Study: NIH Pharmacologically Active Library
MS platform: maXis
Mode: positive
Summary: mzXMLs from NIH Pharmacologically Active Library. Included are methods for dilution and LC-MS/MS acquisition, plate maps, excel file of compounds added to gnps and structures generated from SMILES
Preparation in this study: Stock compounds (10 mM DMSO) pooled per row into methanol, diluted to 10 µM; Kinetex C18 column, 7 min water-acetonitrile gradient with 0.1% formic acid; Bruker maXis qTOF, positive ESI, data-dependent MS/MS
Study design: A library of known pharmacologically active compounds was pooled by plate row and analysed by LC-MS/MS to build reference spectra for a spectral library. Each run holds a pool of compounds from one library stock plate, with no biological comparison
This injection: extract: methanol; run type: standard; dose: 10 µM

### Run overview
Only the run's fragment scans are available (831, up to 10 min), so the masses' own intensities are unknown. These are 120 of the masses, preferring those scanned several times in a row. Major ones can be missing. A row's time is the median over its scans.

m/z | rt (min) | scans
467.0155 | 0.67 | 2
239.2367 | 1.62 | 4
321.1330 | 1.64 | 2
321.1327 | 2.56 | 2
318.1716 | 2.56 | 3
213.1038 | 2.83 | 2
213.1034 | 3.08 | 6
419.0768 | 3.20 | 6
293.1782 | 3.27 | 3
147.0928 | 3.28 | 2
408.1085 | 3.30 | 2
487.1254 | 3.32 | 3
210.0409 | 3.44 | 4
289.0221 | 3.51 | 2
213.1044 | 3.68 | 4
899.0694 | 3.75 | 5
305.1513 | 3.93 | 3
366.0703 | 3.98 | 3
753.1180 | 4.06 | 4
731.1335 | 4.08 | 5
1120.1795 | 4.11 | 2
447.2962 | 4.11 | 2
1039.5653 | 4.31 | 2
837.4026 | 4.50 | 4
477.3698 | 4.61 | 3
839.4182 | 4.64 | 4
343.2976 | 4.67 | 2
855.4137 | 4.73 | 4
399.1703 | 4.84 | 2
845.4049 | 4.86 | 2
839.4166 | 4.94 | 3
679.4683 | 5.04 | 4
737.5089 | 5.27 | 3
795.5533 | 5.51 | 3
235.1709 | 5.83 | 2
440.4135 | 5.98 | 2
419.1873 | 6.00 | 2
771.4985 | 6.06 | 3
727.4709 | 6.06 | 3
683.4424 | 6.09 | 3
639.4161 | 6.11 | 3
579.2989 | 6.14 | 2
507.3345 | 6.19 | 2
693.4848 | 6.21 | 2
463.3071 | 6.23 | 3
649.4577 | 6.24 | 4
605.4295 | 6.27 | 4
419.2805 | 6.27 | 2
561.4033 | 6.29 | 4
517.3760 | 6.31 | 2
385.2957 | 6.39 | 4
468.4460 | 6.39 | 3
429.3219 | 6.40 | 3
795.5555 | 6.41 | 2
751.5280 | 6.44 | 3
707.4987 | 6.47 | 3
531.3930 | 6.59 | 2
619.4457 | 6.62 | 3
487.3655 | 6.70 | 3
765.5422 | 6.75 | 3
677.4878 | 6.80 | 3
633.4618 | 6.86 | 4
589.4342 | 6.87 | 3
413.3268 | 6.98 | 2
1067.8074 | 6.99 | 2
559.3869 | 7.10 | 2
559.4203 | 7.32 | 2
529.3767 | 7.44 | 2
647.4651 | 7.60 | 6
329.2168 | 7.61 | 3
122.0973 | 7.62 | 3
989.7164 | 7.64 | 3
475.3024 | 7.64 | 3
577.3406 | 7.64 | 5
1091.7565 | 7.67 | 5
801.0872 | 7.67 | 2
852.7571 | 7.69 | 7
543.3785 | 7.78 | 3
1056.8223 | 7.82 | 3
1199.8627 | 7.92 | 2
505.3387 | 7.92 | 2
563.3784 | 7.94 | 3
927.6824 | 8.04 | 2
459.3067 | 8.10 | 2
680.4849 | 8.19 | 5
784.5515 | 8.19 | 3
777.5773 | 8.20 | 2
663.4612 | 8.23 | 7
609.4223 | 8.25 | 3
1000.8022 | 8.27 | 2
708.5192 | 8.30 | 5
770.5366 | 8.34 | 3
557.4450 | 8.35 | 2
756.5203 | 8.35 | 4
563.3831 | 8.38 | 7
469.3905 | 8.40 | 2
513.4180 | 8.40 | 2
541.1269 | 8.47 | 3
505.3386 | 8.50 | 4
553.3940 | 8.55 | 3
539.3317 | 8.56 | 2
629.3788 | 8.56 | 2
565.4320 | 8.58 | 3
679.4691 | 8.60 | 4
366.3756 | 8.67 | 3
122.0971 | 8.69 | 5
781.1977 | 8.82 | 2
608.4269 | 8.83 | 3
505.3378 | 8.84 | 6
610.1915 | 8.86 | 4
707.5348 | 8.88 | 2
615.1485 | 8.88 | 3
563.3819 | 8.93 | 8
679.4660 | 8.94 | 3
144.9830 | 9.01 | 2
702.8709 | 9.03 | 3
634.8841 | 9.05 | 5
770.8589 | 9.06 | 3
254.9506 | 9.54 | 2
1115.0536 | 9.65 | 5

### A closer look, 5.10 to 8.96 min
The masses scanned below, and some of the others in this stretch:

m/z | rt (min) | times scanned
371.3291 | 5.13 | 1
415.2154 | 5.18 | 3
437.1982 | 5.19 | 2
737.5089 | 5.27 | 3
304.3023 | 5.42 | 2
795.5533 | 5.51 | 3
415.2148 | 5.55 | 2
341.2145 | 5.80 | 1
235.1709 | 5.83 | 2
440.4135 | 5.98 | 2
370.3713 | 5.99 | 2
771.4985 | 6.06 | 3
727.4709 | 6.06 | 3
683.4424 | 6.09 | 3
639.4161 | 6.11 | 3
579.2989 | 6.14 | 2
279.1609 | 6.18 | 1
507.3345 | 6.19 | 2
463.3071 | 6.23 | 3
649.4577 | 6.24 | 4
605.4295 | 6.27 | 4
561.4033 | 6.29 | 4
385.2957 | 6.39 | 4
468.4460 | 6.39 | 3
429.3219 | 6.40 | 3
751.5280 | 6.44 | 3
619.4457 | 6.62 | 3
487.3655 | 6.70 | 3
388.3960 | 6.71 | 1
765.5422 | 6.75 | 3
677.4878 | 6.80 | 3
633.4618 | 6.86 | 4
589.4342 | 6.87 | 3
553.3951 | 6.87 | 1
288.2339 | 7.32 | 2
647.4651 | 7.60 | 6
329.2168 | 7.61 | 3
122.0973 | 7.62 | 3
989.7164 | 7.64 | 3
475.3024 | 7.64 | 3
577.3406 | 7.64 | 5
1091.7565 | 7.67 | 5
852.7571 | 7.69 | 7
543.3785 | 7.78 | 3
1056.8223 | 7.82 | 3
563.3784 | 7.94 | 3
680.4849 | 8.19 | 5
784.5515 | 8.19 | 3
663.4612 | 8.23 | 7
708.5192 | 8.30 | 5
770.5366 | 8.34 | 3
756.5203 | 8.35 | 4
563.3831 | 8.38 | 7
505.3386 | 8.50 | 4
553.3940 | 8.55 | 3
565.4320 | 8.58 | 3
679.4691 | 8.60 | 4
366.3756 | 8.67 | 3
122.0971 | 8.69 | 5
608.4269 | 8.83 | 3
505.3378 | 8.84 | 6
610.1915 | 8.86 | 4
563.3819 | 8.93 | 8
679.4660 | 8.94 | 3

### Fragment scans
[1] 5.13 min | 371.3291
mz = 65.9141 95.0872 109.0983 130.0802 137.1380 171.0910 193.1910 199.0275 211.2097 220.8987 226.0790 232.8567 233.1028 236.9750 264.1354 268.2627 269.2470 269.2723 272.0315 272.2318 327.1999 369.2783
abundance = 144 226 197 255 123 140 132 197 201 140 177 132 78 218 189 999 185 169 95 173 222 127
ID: Tentative composition C21H43N2O3+.

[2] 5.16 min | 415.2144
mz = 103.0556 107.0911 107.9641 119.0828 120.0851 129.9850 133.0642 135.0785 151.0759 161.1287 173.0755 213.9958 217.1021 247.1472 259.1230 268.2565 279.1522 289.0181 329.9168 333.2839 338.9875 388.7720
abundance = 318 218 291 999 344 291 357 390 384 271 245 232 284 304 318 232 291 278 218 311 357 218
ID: Composition C24H31O6+; not identified further. A better scan would help confirm this. Some main peaks are unassigned, so the spectrum may be mixed.

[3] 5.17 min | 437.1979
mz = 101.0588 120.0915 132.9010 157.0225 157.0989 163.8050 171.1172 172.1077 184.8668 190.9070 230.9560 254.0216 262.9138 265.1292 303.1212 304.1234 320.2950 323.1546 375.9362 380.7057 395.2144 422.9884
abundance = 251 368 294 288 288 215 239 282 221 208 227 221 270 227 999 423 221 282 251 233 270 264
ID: Tentative composition C24H30NaO6+. Another ion of the same compound would help confirm this. Some main peaks are unassigned, so the spectrum may be mixed.

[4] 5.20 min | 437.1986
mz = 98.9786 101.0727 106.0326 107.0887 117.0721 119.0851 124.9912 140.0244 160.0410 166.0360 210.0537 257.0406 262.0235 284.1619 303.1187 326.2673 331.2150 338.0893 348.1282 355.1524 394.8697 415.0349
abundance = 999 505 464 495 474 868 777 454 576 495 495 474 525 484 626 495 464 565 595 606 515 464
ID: Tentative composition C24H30NaO6+. Another ion of the same compound would help confirm this.

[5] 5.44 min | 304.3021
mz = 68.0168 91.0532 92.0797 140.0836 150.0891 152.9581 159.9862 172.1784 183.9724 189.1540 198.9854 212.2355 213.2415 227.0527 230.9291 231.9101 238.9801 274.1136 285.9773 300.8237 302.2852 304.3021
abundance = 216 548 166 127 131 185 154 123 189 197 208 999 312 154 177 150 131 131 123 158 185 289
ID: Tentative composition C21H38N+. Some main peaks are unassigned, so the spectrum may be mixed.

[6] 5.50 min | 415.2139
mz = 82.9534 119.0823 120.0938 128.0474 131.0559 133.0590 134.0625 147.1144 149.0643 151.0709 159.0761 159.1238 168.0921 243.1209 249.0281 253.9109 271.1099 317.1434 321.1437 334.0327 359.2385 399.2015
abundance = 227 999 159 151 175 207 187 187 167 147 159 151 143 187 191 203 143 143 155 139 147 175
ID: Tentative composition C24H31O6+. A better scan would help confirm this. Some main peaks are unassigned, so the spectrum may be mixed.

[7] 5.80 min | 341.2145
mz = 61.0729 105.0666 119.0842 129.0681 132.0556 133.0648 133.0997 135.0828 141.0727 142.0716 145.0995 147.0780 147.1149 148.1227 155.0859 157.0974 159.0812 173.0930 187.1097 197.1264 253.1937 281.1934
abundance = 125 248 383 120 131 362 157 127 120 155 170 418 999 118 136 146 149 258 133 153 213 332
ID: Tentative composition C22H29O3+.
Peak formulas, by exact mass: 119.0842: C9H11+; 129.0681: C10H9+; 133.0648: C9H9O+; 133.0997: C10H13+; 145.0995: C11H13+; 147.1149: C11H15+; 155.0859: C12H11+; 159.0812: C11H11O+; 187.1097: C13H15O+; 253.1937: C19H25+ (loss of C3H4O3)

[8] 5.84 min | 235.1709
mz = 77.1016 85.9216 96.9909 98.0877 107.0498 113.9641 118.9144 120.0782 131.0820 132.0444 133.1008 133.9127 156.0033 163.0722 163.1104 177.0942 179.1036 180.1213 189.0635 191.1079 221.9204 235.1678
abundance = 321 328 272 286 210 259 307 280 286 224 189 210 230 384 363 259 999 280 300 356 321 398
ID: Tentative composition C15H23O2+. A better scan would help confirm this. Some main peaks are unassigned, so the spectrum may be mixed.

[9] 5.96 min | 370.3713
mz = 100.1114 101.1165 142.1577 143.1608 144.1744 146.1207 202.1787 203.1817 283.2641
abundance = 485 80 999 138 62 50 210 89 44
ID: Ion C23H48NO2+, likely [M+H]+ of C23H47NO2; structure open.
Possible structures for C23H47NO2 [M+H]+ (probability): 0.15 CCCCCCCCCCCCOC(=O)CCN(CCCC)CCCC (in silico); 0.85 other
Peak formulas, by exact mass: 100.1114: C6H14N+; 142.1577: C9H20N+; 144.1744: C9H22N+; 202.1787: C11H24NO2+; 283.2641: C18H35O2+ (loss of C5H13N)

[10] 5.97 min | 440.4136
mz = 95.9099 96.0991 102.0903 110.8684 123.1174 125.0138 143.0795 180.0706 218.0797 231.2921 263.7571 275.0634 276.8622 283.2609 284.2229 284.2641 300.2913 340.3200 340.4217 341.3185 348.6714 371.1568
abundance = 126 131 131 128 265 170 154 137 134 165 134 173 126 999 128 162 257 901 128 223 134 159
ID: Tentative composition C27H54NO3+. A better scan would help confirm this.

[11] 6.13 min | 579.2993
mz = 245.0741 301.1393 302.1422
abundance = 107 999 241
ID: Tentative composition C32H44NaO8+. A better scan would help confirm this.

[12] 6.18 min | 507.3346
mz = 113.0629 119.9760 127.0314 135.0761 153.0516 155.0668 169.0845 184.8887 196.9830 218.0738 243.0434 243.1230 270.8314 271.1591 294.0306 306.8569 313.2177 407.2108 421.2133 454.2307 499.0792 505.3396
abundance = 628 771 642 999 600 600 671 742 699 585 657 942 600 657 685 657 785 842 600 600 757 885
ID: Tentative composition C29H47O7+. A better scan would help confirm this. Some main peaks are unassigned, so the spectrum may be mixed.

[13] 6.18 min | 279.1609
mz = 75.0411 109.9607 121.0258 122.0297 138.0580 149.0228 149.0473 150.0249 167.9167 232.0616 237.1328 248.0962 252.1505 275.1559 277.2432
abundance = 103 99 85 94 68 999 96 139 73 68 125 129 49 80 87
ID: Composition C16H23O4+; not identified further. Class: Benzene and substituted derivatives.
Possible structures for C16H22O4 [M+H]+ (probability): 0.28 Dibutyl phthalate, CCCCOC(=O)c1ccccc1C(=O)OCCCC; 0.05 Diisobutyl phthalate, CC(C)COC(=O)c1ccccc1C(=O)OCC(C)C; 0.67 other
Peak formulas, by exact mass: 149.0228: C8H5O3+

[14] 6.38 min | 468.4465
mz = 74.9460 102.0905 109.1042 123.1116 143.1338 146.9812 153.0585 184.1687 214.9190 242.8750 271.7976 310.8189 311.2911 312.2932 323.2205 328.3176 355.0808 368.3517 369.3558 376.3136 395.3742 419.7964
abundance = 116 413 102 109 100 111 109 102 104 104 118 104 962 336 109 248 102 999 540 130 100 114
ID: [M+H]+ of C29H57NO3; a weak lead is CCCCCCCCCCCCCCCCCC(=O)OCCN1C(C)(C)CC(O)CC1(C)C or something close to it. Class: Fatty Acyls. A better scan would help confirm this.
Peak formulas, by exact mass: 102.0905: C5H12NO+; 184.1687: C11H22NO+; 311.2911: C20H39O2+; 328.3176: C20H42NO2+; 368.3517: C23H46NO2+

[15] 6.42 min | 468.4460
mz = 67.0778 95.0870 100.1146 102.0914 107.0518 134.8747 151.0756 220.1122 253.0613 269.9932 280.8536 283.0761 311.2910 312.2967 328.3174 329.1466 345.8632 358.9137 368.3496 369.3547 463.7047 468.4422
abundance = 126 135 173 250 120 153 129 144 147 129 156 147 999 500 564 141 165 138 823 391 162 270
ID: Composition C29H58NO3+; not identified further. A better scan would help confirm this. Some main peaks are unassigned, so the spectrum may be mixed.

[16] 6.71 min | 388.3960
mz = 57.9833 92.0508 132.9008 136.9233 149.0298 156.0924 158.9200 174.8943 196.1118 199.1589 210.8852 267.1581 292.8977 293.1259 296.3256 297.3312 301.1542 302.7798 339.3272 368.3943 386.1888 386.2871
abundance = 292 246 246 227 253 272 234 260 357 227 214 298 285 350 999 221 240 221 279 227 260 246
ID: Tentative composition C27H50N+. Some main peaks are unassigned, so the spectrum may be mixed.

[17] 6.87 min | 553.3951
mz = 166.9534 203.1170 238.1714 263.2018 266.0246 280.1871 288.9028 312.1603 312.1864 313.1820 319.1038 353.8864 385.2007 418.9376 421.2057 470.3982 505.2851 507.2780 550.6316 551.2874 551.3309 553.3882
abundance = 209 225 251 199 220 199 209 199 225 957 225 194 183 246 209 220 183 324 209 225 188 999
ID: Tentative composition C30H58NaO5S+. Another ion of the same compound would help confirm this. Some main peaks are unassigned, so the spectrum may be mixed.

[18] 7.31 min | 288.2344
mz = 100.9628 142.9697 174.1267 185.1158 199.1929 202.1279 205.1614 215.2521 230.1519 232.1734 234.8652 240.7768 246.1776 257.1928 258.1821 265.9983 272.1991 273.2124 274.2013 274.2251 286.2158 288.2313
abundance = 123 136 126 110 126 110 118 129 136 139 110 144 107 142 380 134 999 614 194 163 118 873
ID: Tentative composition C19H30NO+. A better scan would help confirm this. Some main peaks are unassigned, so the spectrum may be mixed.

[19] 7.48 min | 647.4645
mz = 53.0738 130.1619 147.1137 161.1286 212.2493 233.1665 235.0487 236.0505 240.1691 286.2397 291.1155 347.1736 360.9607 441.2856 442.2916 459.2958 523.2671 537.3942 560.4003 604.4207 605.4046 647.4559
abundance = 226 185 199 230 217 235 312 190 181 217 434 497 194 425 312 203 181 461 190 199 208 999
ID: Tentative composition C42H64O3P+. A better scan would help confirm this.

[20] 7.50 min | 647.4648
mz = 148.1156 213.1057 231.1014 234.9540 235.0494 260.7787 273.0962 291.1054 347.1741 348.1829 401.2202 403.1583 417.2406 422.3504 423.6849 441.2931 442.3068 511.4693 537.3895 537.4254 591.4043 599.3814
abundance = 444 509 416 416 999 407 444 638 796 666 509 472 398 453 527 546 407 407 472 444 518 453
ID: Tentative composition C42H64O3P+. A better scan would help confirm this.

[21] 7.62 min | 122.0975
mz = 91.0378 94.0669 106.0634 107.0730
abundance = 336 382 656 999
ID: Ion C8H12N+, likely [M+H]+ of C8H11N; structure open.
Peak formulas, by exact mass: 106.0634: C7H8N+ (loss of CH4)

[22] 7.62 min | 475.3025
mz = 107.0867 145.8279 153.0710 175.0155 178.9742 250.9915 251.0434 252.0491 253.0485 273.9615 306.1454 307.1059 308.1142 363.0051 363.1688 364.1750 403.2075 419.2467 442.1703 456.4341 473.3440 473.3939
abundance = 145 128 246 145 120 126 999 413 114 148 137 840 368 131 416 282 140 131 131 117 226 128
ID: [M+H]+ of C28H43O4P; best candidate, uncertain: bis(2,4-ditert-butylphenyl) hydrogen phosphate, CC(C)(C)c1ccc(OP(=O)(O)Oc2ccc(C(C)(C)C)cc2C(C)(C)C)c(C(C)(C)C)c1. A better scan would help confirm this.
Possible structures for C28H43O4P [M+H]+ (probability): 0.54 bis(2,4-ditert-butylphenyl) hydrogen phosphate, CC(C)(C)c1ccc(OP(=O)(O)Oc2ccc(C(C)(C)C)cc2C(C)(C)C)c(C(C)(C)C)c1; 0.46 other
Peak formulas, by exact mass: 107.0867: C8H11+; 153.0710: C12H9+; 251.0434: C12H12O4P+; 307.1059: C16H20O4P+; 363.1688: C20H28O4P+

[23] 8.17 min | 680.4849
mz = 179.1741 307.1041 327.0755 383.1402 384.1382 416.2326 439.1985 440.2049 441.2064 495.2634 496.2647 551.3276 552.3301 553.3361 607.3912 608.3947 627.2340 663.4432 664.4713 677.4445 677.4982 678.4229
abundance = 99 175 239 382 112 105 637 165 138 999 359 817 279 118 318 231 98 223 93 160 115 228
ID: Composition C42H67NO4P+; not identified further. Class: Organic phosphoric acids and derivatives.
Peak formulas, by exact mass: 327.0755: C18H16O4P+; 383.1402: C22H24O4P+; 384.1382: C21H23NO4P+; 416.2326: C24H35NO3P+; 439.1985: C26H32O4P+; 495.2634: C30H40O4P+; 551.3276: C34H48O4P+; 607.3912: C38H56O4P+ (loss of C4H11N)

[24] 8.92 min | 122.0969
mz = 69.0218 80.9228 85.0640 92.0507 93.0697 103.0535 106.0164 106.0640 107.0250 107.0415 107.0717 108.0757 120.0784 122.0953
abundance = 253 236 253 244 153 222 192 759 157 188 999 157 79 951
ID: Ion C8H12N+, likely [M+H]+ of C8H11N; structure open.
Possible structures for C8H11N [M+H]+ (probability): 0.43 N,N-Dimethylaniline, CN(C)c1ccccc1; 0.08 2,4,6-Trimethylpyridine, Cc1cc(C)nc(C)c1; 0.04 2-Ethyl-5-methylpyridine, CCc1ccc(C)cn1; 0.45 other
Peak formulas, by exact mass: 92.0507: C6H6N+ (loss of C2H6); 93.0697: C7H9+ (loss of CH3N); 106.0640: C7H8N+ (loss of CH4); 122.0953: C8H12N+ precursor

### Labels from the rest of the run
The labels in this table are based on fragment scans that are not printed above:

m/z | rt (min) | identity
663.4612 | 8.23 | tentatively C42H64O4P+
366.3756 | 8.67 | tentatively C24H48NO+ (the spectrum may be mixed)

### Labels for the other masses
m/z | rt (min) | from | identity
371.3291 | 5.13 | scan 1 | tentatively C21H43N2O3+
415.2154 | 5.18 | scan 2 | probably C24H31O6+ (the spectrum may be mixed)
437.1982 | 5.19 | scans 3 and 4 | tentatively C24H30NaO6+ (the spectrum may be mixed)
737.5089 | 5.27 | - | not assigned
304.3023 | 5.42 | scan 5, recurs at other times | tentatively C21H38N+ (the spectrum may be mixed) (perhaps background, or a peak's tail)
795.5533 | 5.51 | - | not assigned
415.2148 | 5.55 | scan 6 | tentatively C24H31O6+ (the spectrum may be mixed)
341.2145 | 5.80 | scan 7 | tentatively C22H29O3+
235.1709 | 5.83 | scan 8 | tentatively C15H23O2+ (the spectrum may be mixed)
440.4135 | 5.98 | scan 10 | tentatively C27H54NO3+
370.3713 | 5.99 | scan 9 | probably C23H47NO2 [M+H]+
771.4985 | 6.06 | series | likely a PEG-type polymer or detergent, one of a series with steps of C2H4O
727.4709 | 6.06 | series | likely a PEG-type polymer or detergent, one of a series with steps of C2H4O
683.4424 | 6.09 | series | likely a PEG-type polymer or detergent, one of a series with steps of C2H4O
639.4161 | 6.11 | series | likely a PEG-type polymer or detergent, one of a series with steps of C2H4O
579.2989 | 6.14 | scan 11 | tentatively C32H44NaO8+
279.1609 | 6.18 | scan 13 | C16H23O4+
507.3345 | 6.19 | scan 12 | tentatively C29H47O7+ (the spectrum may be mixed), in a PEG-type series, so probably a contaminant
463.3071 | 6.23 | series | likely a PEG-type polymer or detergent, one of a series with steps of C2H4O
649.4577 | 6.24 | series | likely a PEG-type polymer or detergent, one of a series with steps of C2H4O
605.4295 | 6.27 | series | likely a PEG-type polymer or detergent, one of a series with steps of C2H4O
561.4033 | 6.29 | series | likely a PEG-type polymer or detergent, one of a series with steps of C2H4O
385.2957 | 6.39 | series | likely a PEG-type polymer or detergent, one of a series with steps of C2H4O
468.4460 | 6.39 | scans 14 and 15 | tentatively CCCCCCCCCCCCCCCCCC(=O)OCCN1C(C)(C)CC(O)CC1(C)C or an isomer, C29H57NO3 [M+H]+, usually a lab contaminant
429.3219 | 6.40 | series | likely a PEG-type polymer or detergent, one of a series with steps of C2H4O
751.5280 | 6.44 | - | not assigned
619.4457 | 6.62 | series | likely a PEG-type polymer or detergent, one of a series with steps of C2H4O
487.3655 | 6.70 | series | likely a PEG-type polymer or detergent, one of a series with steps of C2H4O
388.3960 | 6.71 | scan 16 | tentatively C27H50N+ (the spectrum may be mixed)
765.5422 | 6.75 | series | likely a PEG-type polymer or detergent, one of a series with steps of C2H4O
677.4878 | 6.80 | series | likely a PEG-type polymer or detergent, one of a series with steps of C2H4O
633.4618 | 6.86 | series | likely a PEG-type polymer or detergent, one of a series with steps of C2H4O
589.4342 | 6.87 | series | likely a PEG-type polymer or detergent, one of a series with steps of C2H4O
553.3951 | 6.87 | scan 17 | tentatively C30H58NaO5S+ (the spectrum may be mixed)
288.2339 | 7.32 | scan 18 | tentatively C19H30NO+ (the spectrum may be mixed)
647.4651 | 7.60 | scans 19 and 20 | tentatively C42H64O3P+
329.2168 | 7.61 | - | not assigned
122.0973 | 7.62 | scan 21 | probably C8H11N [M+H]+
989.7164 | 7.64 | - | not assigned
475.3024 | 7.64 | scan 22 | tentatively bis(2,4-ditert-butylphenyl) hydrogen phosphate, C28H43O4P [M+H]+, usually a lab contaminant
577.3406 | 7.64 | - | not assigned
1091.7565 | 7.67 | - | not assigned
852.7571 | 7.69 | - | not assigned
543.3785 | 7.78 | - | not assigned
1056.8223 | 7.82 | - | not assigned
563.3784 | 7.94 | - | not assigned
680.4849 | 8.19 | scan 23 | C42H67NO4P+
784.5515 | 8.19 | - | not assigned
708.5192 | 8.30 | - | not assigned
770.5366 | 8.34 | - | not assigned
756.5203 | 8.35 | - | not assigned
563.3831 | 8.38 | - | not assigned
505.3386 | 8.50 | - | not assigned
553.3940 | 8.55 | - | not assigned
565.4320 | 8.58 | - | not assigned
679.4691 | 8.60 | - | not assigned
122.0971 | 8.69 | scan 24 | probably C8H11N [M+H]+
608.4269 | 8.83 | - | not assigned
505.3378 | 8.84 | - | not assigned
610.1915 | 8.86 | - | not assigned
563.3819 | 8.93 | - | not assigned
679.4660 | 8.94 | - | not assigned